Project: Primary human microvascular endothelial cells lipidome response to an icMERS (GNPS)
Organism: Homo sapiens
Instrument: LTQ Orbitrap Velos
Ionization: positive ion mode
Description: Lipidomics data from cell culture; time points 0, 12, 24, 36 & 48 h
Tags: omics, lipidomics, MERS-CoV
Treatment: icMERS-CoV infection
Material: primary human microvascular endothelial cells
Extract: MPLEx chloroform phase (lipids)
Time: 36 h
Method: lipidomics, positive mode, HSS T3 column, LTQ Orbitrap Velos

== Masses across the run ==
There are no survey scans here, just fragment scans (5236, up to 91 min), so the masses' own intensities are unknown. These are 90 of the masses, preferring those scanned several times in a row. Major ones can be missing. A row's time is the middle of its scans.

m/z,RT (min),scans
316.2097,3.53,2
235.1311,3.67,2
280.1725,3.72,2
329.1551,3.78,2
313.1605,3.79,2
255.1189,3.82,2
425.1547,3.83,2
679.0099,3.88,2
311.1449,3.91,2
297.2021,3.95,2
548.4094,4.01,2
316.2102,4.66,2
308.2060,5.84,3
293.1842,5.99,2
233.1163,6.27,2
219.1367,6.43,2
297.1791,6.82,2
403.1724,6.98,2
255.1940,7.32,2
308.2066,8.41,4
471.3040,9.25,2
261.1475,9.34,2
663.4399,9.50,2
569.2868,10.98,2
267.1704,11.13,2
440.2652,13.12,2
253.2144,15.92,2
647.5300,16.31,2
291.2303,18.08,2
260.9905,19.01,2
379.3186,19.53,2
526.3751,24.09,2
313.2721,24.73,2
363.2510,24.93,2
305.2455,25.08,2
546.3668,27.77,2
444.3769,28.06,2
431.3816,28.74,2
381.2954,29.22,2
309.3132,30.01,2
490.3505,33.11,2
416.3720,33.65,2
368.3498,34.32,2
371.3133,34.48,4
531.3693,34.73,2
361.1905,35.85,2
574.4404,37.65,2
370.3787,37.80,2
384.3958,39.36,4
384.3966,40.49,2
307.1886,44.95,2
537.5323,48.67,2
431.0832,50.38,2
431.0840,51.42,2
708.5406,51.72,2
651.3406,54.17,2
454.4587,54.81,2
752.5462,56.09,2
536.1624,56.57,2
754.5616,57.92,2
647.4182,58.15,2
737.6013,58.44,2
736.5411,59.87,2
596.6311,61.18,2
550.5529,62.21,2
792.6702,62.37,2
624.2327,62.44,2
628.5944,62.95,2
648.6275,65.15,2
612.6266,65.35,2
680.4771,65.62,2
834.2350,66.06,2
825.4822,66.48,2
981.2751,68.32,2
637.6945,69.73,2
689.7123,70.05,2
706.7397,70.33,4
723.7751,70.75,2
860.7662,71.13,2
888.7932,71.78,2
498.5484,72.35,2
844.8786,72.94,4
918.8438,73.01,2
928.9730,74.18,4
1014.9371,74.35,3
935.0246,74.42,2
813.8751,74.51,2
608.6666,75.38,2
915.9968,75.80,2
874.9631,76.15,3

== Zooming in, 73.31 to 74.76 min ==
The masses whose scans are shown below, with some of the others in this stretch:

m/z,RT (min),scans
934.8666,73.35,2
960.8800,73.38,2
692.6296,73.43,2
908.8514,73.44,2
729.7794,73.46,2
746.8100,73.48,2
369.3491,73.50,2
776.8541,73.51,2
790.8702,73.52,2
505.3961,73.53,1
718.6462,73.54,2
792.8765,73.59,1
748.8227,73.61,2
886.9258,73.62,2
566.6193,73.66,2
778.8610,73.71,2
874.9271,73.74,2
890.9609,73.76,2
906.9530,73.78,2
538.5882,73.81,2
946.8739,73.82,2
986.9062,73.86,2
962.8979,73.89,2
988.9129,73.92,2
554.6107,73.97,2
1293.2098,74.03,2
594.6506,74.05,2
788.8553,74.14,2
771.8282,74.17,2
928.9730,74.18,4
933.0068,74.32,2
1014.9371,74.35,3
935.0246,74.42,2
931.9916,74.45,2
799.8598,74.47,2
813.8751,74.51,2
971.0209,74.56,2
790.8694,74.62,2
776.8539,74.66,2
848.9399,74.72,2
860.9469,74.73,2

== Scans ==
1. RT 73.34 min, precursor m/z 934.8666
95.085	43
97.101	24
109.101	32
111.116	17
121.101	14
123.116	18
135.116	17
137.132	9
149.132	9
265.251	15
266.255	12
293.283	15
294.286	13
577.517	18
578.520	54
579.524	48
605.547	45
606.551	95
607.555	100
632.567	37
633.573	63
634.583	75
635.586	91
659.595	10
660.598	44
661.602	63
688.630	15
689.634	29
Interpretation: Best ion formula, uncertain: C59H114NO6+. The selected precursor is its M+2 isotope peak.

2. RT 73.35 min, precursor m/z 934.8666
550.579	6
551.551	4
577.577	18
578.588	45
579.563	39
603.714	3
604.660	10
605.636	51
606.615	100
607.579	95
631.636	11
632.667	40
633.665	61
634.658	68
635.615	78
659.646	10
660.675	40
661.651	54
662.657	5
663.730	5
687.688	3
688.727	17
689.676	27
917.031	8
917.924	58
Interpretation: Best ion formula, uncertain: C59H114NO6+. The selected precursor is its M+2 isotope peak.

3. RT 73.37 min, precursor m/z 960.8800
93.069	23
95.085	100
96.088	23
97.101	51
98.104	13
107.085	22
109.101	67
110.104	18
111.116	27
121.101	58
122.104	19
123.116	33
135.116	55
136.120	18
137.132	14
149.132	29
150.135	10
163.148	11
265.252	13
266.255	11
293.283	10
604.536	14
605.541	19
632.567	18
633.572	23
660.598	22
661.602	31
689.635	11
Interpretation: Best ion formula, uncertain: C61H116NO6+.

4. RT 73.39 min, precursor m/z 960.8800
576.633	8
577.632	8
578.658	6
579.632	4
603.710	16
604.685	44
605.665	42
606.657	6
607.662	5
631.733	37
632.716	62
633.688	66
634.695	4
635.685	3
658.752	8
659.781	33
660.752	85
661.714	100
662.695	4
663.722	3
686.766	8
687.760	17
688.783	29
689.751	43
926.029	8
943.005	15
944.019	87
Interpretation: Best ion formula, uncertain: C61H116NO6+. The selected precursor is its M+2 isotope peak.

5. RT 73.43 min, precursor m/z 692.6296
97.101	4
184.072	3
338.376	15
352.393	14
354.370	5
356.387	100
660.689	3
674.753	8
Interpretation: Composition C47H82NO2+; not identified further. This scan alone may not settle the call.
Assigned peaks: 356.387 = C23H50NO+; 354.370 = C23H48NO+; 352.393 = C24H50N+; 338.376 = C23H48N+

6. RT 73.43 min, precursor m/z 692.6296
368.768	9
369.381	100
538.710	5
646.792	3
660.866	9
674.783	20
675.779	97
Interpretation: Composition C47H82NO2+; not identified further. This scan alone may not settle the call. Some main peaks are unassigned, so the spectrum may be mixed.

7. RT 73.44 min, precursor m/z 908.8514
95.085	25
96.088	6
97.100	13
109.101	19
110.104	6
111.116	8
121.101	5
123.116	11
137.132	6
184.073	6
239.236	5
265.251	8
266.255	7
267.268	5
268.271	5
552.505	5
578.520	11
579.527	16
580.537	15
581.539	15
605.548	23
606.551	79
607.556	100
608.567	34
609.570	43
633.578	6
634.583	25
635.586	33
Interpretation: Low-mass fragments fit 137.132 C10H17+, 123.116 C9H15+, 121.101 C9H13+, 111.116 C8H15+, 109.101 C8H13+, 97.100 C7H13+, 95.085 C7H11+.

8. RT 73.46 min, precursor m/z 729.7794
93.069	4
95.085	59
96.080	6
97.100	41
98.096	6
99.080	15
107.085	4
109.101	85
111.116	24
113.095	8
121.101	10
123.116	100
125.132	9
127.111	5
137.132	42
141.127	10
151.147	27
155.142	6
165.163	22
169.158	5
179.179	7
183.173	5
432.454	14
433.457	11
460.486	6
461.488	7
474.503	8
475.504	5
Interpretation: Ranked ion formulas (unconfirmed): C51H101O+ 0.66. If right, neutral C51H100O, [M+H]+. Under C51H101O+: peaks explained: 183.173 C12H23O+, 179.179 C13H23+, 169.158 C11H21O+, 165.163 C12H21+, 155.142 C10H19O+, 151.147 C11H19+, 141.127 C9H17O+, 137.132 C10H17+, 127.111 C8H15O+, 125.132 C9H17+, 123.116 C9H15+, 121.101 C9H13+, 113.095 C7H13O+, 111.116 C8H15+, 109.101 C8H13+, 107.085 C8H11+, 99.080 C6H11O+, 97.100 C7H13+, 95.085 C7H11+, 93.069 C7H9+.

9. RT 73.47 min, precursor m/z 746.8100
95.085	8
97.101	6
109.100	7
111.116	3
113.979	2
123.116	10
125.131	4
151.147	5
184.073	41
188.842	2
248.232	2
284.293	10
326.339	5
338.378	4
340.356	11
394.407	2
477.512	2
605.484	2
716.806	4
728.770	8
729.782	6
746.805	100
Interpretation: Neutral losses: NH3 to 729.782. Low-mass fragments fit 151.147 C11H19+, 125.131 C9H17+, 123.116 C9H15+, 111.116 C8H15+, 109.100 C8H13+, 97.101 C7H13+, 95.085 C7H11+.

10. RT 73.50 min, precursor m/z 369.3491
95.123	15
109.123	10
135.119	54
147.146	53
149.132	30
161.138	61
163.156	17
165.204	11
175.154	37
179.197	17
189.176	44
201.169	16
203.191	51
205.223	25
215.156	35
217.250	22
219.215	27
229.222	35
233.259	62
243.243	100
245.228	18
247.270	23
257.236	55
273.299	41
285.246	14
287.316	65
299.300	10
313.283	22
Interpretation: Composition C27H45+; not identified further. This scan alone may not settle the call. Some main peaks are unassigned, so the spectrum may be mixed.

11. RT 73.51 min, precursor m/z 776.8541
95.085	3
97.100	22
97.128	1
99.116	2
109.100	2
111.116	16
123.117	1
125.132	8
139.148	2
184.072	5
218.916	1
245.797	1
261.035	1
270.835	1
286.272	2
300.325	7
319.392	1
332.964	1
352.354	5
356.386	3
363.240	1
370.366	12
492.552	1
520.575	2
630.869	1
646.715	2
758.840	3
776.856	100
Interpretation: Low-mass fragments fit 139.148 C10H19+, 125.132 C9H17+, 123.117 C9H15+, 111.116 C8H15+, 109.100 C8H13+, 99.116 C7H15+, 97.100 C7H13+, 95.085 C7H11+.

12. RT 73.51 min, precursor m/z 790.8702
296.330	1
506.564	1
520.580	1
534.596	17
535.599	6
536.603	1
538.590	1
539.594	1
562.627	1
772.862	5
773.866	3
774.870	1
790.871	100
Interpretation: Tentatively N,N-dioctadecyloctadecan-1-amine oxide, CCCCCCCCCCCCCCCCCC[N+]([O-])(CCCCCCCCCCCCCCCCCC)CCCCCCCCCCCCCCCCCC or a related isomer (C54H111NO, [M+H]+).
Assigned peaks: 790.871 = precursor; 772.862 = C54H110N+; 562.627 = C39H80N+; 538.590 = C36H76NO+; 534.596 = C37H76N+; 520.580 = C36H74N+; 506.564 = C35H72N+; 296.330 = C20H42N+

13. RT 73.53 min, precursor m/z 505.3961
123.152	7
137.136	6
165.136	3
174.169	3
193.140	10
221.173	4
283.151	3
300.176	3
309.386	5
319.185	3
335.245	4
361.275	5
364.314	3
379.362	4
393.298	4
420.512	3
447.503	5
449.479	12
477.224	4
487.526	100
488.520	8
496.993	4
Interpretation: Best ion formula, uncertain: C30H53N2O4+. This scan alone may not settle the call.

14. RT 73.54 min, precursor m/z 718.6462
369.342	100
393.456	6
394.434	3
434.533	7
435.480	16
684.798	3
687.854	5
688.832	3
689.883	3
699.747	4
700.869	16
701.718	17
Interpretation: Best ion formula, uncertain: C49H84NO2+.

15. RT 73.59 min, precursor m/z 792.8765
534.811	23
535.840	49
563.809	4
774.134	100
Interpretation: Best ion formula, uncertain: C54H112NO+. The selected precursor is its M+2 isotope peak.

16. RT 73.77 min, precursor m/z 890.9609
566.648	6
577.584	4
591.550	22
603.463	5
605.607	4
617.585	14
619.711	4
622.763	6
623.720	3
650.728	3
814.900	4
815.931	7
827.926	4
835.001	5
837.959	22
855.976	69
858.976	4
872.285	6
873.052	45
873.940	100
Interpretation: Best ion formula, uncertain: C60H124NO2+. This scan alone may not settle the call.

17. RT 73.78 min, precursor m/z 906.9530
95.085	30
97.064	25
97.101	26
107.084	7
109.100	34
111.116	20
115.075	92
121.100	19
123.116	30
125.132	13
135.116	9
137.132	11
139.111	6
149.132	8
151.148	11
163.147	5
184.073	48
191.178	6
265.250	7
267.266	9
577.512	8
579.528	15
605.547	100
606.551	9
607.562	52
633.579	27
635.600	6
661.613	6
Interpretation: Low-mass fragments fit 151.148 C11H19+, 149.132 C11H17+, 139.111 C9H15O+, 137.132 C10H17+, 135.116 C10H15+, 125.132 C9H17+, 123.116 C9H15+, 121.100 C9H13+, 111.116 C8H15+, 109.100 C8H13+, 107.084 C8H11+, 97.101 C7H13+, 95.085 C7H11+.

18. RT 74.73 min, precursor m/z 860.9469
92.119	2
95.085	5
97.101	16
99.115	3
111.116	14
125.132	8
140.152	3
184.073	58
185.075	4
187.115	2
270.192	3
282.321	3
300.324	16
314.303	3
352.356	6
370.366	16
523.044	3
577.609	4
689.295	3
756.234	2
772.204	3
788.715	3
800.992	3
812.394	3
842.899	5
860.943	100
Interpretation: Low-mass fragments fit 125.132 C9H17+, 111.116 C8H15+, 97.101 C7H13+, 95.085 C7H11+.

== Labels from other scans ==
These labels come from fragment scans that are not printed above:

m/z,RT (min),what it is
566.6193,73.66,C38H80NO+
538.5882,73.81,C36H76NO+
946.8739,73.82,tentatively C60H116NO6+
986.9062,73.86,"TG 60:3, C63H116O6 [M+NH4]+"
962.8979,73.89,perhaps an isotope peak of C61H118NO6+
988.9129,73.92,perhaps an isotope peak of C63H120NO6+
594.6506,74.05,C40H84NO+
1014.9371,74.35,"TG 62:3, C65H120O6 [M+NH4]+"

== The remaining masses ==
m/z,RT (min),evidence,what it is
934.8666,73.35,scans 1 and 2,perhaps an isotope peak of C59H114NO6+
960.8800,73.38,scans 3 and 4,perhaps an isotope peak of C61H116NO6+
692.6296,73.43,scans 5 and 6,probably C47H82NO2+
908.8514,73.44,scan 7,unknown
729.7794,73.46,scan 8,unknown
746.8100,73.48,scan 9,unknown
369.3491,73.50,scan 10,probably C27H45+ (the spectrum may be mixed)
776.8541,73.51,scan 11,unknown
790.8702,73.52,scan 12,"tentatively N,N-dioctadecyloctadecan-1-amine oxide or an isomer, C54H111NO [M+H]+, usually a lab contaminant"
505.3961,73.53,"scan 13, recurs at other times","tentatively C30H53N2O4+ (perhaps background, or a peak's tail)"
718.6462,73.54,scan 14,tentatively C49H84NO2+
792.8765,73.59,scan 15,perhaps an isotope peak of C54H112NO+
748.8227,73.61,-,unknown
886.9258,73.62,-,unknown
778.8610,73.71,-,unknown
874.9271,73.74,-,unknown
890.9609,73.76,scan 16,tentatively C60H124NO2+
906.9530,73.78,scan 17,unknown
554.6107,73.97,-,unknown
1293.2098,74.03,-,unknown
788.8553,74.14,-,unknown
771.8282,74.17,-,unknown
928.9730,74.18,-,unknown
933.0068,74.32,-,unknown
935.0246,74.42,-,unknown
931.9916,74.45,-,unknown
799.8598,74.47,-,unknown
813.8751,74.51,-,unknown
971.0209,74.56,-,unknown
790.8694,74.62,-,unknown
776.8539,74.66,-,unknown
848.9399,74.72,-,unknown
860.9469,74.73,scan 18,unknown